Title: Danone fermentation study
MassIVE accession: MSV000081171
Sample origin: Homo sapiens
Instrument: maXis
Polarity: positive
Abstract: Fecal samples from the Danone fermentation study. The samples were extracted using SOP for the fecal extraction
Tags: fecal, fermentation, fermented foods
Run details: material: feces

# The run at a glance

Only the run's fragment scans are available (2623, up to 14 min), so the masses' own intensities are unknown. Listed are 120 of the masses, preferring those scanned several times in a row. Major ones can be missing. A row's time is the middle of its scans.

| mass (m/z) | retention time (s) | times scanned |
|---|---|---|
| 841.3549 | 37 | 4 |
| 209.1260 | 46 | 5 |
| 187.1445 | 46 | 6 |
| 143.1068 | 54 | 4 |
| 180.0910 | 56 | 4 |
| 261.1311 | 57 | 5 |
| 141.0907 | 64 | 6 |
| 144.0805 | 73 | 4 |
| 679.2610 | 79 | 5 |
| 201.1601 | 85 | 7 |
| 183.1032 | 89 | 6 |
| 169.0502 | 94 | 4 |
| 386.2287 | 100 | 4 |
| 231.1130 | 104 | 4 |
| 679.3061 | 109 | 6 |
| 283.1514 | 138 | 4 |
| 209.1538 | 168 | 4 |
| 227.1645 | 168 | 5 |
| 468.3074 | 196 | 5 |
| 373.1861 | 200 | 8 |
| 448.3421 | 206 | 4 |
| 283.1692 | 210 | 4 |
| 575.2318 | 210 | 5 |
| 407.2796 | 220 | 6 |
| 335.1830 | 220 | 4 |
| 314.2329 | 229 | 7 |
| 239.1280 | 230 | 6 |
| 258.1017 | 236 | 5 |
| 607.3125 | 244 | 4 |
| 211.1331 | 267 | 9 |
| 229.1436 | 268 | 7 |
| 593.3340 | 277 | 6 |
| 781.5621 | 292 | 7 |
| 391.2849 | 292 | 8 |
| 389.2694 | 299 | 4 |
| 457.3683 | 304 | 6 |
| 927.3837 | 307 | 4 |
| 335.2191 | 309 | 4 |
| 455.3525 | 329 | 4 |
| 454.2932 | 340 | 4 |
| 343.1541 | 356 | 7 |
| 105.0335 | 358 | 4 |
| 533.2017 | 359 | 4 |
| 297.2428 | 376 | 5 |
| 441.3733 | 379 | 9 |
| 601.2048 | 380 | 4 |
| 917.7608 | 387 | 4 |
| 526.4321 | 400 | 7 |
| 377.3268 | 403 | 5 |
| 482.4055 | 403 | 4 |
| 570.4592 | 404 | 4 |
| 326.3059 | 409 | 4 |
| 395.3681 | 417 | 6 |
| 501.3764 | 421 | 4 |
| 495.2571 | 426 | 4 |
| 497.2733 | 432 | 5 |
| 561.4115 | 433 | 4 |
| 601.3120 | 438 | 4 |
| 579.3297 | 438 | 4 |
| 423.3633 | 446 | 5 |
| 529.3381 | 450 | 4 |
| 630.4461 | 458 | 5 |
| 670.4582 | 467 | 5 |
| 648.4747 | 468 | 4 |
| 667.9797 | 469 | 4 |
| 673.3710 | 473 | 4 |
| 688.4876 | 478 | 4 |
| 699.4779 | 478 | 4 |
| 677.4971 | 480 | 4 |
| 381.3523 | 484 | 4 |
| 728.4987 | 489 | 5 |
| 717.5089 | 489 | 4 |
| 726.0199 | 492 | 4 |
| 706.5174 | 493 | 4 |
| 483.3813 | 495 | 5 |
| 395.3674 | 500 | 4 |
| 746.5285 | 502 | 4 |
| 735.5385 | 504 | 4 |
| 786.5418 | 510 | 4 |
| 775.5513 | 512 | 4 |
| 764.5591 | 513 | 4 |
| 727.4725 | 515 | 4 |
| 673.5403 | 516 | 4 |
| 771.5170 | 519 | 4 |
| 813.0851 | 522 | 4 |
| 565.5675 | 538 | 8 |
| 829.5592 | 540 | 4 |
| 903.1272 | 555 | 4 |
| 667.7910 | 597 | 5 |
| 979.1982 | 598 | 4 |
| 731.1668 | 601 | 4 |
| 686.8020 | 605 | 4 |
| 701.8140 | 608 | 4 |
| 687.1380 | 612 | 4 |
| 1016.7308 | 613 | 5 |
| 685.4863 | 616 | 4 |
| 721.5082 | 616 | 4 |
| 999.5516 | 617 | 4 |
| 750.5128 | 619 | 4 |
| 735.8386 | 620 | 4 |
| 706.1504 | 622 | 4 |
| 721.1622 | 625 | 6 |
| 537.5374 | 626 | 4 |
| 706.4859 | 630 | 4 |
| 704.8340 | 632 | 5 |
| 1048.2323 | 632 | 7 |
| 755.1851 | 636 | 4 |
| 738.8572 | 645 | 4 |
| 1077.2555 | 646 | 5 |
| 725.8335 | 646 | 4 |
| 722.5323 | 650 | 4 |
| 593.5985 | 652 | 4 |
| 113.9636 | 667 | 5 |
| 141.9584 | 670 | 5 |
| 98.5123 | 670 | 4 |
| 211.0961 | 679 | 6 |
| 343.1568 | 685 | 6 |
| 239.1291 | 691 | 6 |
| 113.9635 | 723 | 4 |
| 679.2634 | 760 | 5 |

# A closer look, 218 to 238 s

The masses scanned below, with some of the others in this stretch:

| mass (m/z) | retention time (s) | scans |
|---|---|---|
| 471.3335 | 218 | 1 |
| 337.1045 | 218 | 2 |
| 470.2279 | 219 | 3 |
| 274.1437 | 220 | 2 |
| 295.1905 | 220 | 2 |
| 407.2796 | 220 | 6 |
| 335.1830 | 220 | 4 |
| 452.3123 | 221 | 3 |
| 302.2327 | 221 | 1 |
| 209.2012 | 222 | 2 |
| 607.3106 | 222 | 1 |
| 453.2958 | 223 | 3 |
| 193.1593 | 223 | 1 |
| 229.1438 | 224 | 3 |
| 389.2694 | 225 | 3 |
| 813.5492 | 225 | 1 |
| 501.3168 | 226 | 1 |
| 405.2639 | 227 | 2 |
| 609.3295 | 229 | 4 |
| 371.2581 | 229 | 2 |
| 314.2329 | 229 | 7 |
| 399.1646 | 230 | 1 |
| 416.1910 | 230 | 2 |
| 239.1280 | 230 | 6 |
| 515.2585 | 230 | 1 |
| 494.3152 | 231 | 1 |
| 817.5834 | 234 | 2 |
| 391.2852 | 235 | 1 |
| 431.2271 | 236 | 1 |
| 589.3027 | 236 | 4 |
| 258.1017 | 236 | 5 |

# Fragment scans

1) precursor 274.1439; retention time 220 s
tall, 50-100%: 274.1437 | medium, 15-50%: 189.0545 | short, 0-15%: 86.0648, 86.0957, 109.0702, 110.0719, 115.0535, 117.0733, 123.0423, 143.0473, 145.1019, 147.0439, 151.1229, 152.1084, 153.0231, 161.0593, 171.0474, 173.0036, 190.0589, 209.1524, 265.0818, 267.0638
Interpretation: C16H20NO3+; most likely C16H19NO3 as [M+H]+. No structure assigned.
Possible structures for C16H19NO3 [M+H]+ (probability):
  O=C(C=CC=Cc1ccc(O)c(O)c1)N1CCCCC1, p=19%
  not listed, p=81%
Peaks:
  86.0957: C5H12N+
  115.0535: C9H7+
  145.1019: C11H13+
  147.0439: C9H7O2+
  161.0593: C10H9O2+
  189.0545: C11H9O3+ loss of C5H11N
  274.1437: C16H20NO3+ precursor

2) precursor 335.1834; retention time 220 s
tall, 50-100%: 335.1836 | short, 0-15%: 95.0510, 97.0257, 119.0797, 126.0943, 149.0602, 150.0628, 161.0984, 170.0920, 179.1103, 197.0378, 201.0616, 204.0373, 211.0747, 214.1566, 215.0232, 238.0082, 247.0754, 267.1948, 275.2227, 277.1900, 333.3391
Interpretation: Tentative composition C17H28NaO5+. This ion alone may not settle the call.

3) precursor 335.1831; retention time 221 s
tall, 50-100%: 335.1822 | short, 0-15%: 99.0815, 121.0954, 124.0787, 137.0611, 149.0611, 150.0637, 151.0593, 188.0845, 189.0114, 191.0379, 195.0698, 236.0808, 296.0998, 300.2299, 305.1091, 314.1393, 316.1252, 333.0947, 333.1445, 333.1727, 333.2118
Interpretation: Ion formula C17H28NaO5+; adduct and structure open. This ion alone may not settle the call.

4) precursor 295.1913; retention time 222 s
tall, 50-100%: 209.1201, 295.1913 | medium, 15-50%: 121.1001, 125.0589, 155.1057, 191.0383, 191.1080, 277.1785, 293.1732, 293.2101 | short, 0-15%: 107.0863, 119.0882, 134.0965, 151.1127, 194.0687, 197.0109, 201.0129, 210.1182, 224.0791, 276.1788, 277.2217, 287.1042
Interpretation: Ion formula C17H27O4+; adduct and structure open. A better scan would help confirm this.

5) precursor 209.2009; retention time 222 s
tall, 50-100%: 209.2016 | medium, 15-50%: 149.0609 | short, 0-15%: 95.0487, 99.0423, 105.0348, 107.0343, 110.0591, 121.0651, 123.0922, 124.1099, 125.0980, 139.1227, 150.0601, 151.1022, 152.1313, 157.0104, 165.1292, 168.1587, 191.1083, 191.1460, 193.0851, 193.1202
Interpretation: Tentative composition C13H25N2+. A better scan would help confirm this.

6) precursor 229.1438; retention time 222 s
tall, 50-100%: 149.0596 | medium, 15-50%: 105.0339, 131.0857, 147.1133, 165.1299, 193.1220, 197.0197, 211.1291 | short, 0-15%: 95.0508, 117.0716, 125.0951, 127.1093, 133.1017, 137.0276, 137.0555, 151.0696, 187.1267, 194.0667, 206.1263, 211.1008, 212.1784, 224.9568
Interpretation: Ion formula C12H21O4+; adduct and structure open. Much of the strong signal is not assigned to this ion.

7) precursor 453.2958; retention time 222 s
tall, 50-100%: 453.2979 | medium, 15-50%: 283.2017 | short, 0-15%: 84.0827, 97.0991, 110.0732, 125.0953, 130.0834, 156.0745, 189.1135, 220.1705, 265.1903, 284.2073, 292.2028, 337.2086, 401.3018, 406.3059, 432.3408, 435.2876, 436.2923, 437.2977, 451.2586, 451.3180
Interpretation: Tentative composition C24H41N2O6+.
Peaks:
  125.0953: C8H13O+
  220.1705: C14H22NO+
  265.1903: C15H25N2O2+
  283.2017: C15H27N2O3+
  435.2876: C24H39N2O5+ loss of H2O
  436.2923: C24H40N2O5+•
  453.2979: C24H41N2O6+ precursor

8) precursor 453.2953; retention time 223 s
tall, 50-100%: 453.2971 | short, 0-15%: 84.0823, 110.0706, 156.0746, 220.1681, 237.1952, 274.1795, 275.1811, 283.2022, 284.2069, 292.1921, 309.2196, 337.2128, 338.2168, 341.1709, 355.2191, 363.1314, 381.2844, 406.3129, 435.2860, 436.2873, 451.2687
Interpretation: Tentative composition C24H41N2O6+. A better scan would help confirm this.

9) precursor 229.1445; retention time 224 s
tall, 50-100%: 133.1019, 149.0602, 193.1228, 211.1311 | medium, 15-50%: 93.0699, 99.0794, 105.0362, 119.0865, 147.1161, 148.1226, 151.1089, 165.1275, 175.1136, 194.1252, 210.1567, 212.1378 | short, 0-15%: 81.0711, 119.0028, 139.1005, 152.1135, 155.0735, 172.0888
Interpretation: Ion formula C12H21O4+; adduct and structure open. A better scan would help confirm this.

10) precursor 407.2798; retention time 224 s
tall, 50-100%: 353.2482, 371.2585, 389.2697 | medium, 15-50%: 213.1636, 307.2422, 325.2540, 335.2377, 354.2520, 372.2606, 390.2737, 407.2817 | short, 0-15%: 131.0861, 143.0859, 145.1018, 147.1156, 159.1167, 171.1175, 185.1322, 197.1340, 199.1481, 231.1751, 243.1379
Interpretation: Level 3: C24H38O5 | [M+H]+ | 3-alpha-7-beta-12-keto or isomer | CC(CCC(=O)O)C1CCC2C3C(O)CC4CC(O)CCC4(C)C3CC(=O)C12C.
Peaks:
  131.0861: C10H11+
  143.0859: C11H11+
  145.1018: C11H13+
  159.1167: C12H15+
  171.1175: C13H15+
  185.1322: C14H17+
  199.1481: C15H19+
  213.1636: C16H21+
  231.1751: C16H23O+
  307.2422: C23H31+
  325.2540: C23H33O+
  335.2377: C24H31O+
  353.2482: C24H33O2+ loss of 3 H2O
  371.2585: C24H35O3+ loss of 2 H2O
  389.2697: C24H37O4+ loss of H2O
  407.2817: C24H39O5+ precursor

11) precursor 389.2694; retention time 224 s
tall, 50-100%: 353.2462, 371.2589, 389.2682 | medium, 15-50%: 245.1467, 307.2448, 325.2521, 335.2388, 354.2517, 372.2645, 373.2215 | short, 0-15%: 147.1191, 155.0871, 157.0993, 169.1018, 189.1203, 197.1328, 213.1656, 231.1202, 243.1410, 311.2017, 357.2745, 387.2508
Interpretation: Elutes with scan 10, and together they fit one molecule, C24H38O5, as [M+H]+ there and [M+H-H2O]+ here. That would make the ion C24H37O4+.

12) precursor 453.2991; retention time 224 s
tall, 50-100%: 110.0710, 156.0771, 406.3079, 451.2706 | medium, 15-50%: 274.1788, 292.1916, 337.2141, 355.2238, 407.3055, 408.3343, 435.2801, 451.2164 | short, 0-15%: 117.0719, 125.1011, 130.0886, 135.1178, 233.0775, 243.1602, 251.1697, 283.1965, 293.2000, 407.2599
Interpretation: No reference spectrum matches. No formula scored well. Small ions: 156.0771 C6H10N3O2+, 110.0710 C5H8N3+.

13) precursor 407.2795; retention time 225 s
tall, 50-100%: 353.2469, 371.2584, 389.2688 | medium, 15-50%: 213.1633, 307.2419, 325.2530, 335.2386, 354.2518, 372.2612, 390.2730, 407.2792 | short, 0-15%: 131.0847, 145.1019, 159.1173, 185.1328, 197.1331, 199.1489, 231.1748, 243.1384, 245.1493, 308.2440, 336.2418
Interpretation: [M+H]+ of C24H38O5. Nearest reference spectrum 3-alpha-7-beta-12-keto, CC(CCC(=O)O)C1CCC2C3C(O)CC4CC(O)CCC4(C)C3CC(=O)C12C; the fit is partial, so an isomer is as likely.
Peaks:
  131.0847: C10H11+
  145.1019: C11H13+
  159.1173: C12H15+
  185.1328: C14H17+
  197.1331: C15H17+
  199.1489: C15H19+
  213.1633: C16H21+
  231.1748: C16H23O+
  307.2419: C23H31+
  325.2530: C23H33O+
  335.2386: C24H31O+
  353.2469: C24H33O2+ loss of 3 H2O
  371.2584: C24H35O3+ loss of 2 H2O
  389.2688: C24H37O4+ loss of H2O
  407.2792: C24H39O5+ precursor

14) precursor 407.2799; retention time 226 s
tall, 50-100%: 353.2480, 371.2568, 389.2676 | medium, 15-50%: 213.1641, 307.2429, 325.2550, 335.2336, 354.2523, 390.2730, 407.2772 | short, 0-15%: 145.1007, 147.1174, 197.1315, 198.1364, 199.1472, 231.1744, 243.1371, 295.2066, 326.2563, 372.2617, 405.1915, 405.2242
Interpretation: [M+H]+ of C24H38O5; best candidate, uncertain: 3-alpha-7-beta-12-keto, CC(CCC(=O)O)C1CCC2C3C(O)CC4CC(O)CCC4(C)C3CC(=O)C12C. Class: Steroids and steroid derivatives.
Possible structures for C24H38O5 [M+H]+ (probability):
  3-alpha-7-beta-12-keto, CC(CCC(=O)O)C1CCC2C3C(O)CC4CC(O)CCC4(C)C3CC(=O)C12C, p=56%
  3alpha,12beta-Dihydroxy-11-oxo-5beta-cholan-24-oic Acid, CC(CCC(=O)O)C1CCC2C3CCC4CC(O)CCC4(C)C3C(=O)C(O)C12C, p=5%
  CC(CCC(=O)O)C1CC(=O)C2C3CCC4CC(O)CCC4(C)C3CC(O)C12C, p=4%
  not listed, p=35%
Peaks:
  145.1007: C11H13+
  147.1174: C11H15+
  213.1641: C16H21+
  231.1744: C16H23O+
  295.2066: C21H27O+
  307.2429: C23H31+
  353.2480: C24H33O2+ loss of 3 H2O
  371.2568: C24H35O3+ loss of 2 H2O
  389.2676: C24H37O4+ loss of H2O
  407.2772: C24H39O5+ precursor

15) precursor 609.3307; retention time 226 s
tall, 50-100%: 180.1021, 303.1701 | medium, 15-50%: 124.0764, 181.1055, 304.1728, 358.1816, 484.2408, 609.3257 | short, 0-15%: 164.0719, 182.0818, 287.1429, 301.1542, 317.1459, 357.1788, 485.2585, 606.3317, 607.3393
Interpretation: C33H45N4O7+; most likely C33H44N4O7 as [M+H]+. No structure assigned.
Peaks:
  124.0764: C7H10NO+
  180.1021: C10H14NO2+
  182.0818: C9H12NO3+
  287.1429: C21H19O+
  301.1542: C17H21N2O3+
  303.1701: C17H23N2O3+
  317.1459: C12H21N4O6+
  358.1816: C24H24NO2+
  609.3257: C33H45N4O7+ precursor

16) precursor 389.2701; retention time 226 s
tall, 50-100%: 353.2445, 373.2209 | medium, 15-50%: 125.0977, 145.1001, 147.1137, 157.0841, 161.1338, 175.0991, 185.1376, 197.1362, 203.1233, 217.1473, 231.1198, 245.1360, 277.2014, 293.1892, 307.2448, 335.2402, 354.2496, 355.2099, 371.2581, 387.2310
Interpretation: Comes out with scan 10, and together they fit one molecule, C24H38O5, as [M+H]+ there and [M+H-H2O]+ here. That would make the ion C24H37O4+.

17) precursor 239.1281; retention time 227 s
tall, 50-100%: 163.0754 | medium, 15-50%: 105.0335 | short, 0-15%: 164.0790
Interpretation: C13H19O4+; most likely C13H18O4 as [M+H]+. No structure assigned.
Peaks:
  105.0335: C7H5O+
  163.0754: C10H11O2+ loss of C3H8O2

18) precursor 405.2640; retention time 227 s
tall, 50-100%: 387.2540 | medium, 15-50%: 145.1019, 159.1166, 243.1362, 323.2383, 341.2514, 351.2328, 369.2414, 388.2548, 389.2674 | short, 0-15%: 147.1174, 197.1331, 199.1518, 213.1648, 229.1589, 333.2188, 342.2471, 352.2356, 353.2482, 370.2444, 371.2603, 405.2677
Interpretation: Ion formula C24H37O5+; adduct and structure open.
Peaks:
  145.1019: C11H13+
  147.1174: C11H15+
  159.1166: C12H15+
  197.1331: C15H17+
  213.1648: C16H21+
  229.1589: C16H21O+
  323.2383: C23H31O+
  351.2328: C24H31O2+ loss of 3 H2O
  369.2414: C24H33O3+ loss of 2 H2O
  387.2540: C24H35O4+ loss of H2O
  405.2677: C24H37O5+ precursor

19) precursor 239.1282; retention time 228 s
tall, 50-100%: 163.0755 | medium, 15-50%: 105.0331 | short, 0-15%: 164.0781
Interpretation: C13H19O4+; most likely C13H18O4 as [M+H]+. No structure assigned.
Peaks:
  105.0331: C7H5O+
  163.0755: C10H11O2+ loss of C3H8O2

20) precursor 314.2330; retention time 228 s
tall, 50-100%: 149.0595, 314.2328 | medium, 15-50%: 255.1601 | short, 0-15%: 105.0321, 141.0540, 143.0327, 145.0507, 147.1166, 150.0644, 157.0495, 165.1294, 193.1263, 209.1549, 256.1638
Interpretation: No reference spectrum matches. No formula scored well. Neutral losses: C3H9N to 255.1601.

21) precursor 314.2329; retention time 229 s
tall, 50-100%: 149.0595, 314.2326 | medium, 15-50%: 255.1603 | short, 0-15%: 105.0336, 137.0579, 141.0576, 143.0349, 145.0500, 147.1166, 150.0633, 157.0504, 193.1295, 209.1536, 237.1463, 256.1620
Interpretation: Tentative composition C17H32NO4+.
Peaks:
  105.0336: C7H5O+
  143.0349: C6H7O4+
  145.0500: C6H9O4+
  147.1166: C11H15+
  149.0595: C9H9O2+
  157.0504: C7H9O4+
  209.1536: C13H21O2+
  255.1603: C14H23O4+ loss of C3H9N
  314.2326: C17H32NO4+ precursor

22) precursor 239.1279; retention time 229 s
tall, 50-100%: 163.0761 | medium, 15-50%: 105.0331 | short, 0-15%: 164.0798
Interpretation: C13H19O4+; most likely C13H18O4 as [M+H]+. No structure assigned. Class: Benzene and substituted derivatives.
Peaks:
  105.0331: C7H5O+
  163.0761: C10H11O2+ loss of C3H8O2

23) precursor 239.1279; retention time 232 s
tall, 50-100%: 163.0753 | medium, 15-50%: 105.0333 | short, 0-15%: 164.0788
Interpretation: C13H19O4+; most likely C13H18O4 as [M+H]+. No structure assigned.
Peaks:
  105.0333: C7H5O+
  163.0753: C10H11O2+ loss of C3H8O2

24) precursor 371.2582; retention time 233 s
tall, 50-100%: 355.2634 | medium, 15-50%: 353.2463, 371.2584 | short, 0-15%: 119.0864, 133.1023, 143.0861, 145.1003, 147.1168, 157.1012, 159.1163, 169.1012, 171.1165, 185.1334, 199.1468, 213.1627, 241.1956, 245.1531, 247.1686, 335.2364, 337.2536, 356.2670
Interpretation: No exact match. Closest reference: cholic acid, CC(CCC(=O)O)C1CCC2C3C(O)CC4CC(O)CCC4(C)C3CC(O)C12C ([M+H-2H2O]+ 373.2737), shifted by -2.0157 (-H2). Ion formula C24H35O3+. The scaffold is a hypothesis.
Peaks:
  119.0864: C9H11+
  143.0861: C11H11+
  147.1168: C11H15+
  157.1012: C12H13+
  159.1163: C12H15+
  169.1012: C13H13+
  171.1165: C13H15+
  185.1334: C14H17+
  241.1956: C18H25+
  245.1531: C16H21O2+
  247.1686: C16H23O2+
  335.2364: C24H31O+ loss of 2 H2O
  371.2584: C24H35O3+ precursor

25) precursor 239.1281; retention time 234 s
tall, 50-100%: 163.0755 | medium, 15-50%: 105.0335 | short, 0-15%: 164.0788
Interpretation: C13H19O4+; most likely C13H18O4 as [M+H]+. No structure assigned. Class: Benzene and substituted derivatives.
Peaks:
  105.0335: C7H5O+
  163.0755: C10H11O2+ loss of C3H8O2

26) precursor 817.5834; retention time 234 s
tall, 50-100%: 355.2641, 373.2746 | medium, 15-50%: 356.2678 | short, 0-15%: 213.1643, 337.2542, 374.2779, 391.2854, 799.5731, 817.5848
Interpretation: Ion formula C48H81O10+; adduct and structure open.
Peaks:
  213.1643: C16H21+
  337.2542: C24H33O+
  355.2641: C24H35O2+
  373.2746: C24H37O3+
  391.2854: C24H39O4+
  799.5731: C48H79O9+ loss of H2O
  817.5848: C48H81O10+ precursor

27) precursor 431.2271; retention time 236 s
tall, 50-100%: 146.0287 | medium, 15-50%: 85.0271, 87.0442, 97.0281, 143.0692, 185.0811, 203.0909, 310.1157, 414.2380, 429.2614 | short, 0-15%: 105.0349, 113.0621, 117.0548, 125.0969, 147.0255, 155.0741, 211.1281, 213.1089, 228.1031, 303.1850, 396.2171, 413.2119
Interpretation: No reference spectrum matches. No formula scored well. Small ions: 125.0969 C8H13O+, 117.0548 C5H9O3+, 87.0442 C4H7O2+.

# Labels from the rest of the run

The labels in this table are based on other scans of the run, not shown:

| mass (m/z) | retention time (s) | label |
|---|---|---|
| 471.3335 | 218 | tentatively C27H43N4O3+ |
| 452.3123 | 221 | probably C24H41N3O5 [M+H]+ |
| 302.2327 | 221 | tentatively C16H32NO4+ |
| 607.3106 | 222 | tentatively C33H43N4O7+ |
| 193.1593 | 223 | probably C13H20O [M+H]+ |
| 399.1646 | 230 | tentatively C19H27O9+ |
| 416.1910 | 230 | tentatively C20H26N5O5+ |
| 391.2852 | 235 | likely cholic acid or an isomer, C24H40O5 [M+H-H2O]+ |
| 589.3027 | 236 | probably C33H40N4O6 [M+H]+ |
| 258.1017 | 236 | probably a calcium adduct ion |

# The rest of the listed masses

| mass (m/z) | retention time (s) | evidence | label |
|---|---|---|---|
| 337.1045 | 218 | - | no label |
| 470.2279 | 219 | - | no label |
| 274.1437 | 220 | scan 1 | probably C16H19NO3 [M+H]+ |
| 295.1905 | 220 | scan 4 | probably C17H27O4+ |
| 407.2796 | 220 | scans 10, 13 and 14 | tentatively 3-alpha-7-beta-12-keto or an isomer, C24H38O5 [M+H]+ |
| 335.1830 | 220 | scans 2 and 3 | tentatively C17H28NaO5+ |
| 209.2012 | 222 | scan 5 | tentatively C13H25N2+ |
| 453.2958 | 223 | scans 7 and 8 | tentatively C24H41N2O6+ |
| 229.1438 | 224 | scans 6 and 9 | probably C12H21O4+ (the spectrum may be mixed) |
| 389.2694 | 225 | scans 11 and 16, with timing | probably [M+H-H2O]+ of the molecule that gives 407.2796 (tentatively 3-alpha-7-beta-12-keto or an isomer) |
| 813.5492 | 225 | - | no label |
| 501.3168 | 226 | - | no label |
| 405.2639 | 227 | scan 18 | C24H37O5+ |
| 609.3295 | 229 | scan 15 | probably C33H44N4O7 [M+H]+ |
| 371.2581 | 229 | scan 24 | C24H35O3+ |
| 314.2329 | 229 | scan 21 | tentatively C17H32NO4+ |
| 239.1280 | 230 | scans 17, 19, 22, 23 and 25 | probably C13H18O4 [M+H]+ |
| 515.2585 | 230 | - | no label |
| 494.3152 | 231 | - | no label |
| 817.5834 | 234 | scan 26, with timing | probably [2M+H]+ of the molecule that gives 391.2852 (likely cholic acid or an isomer) |
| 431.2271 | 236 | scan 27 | no label |

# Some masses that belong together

- At 220 s, 2 masses probably come from one molecule, tentatively 3-alpha-7-beta-12-keto or an isomer (C24H38O5): 407.2796 [M+H]+ and 389.2694 [M+H-H2O]+.
- At 235 s, 2 masses probably come from one molecule, likely cholic acid or an isomer (C24H40O5): 391.2852 [M+H-H2O]+ and 817.5834 [2M+H]+.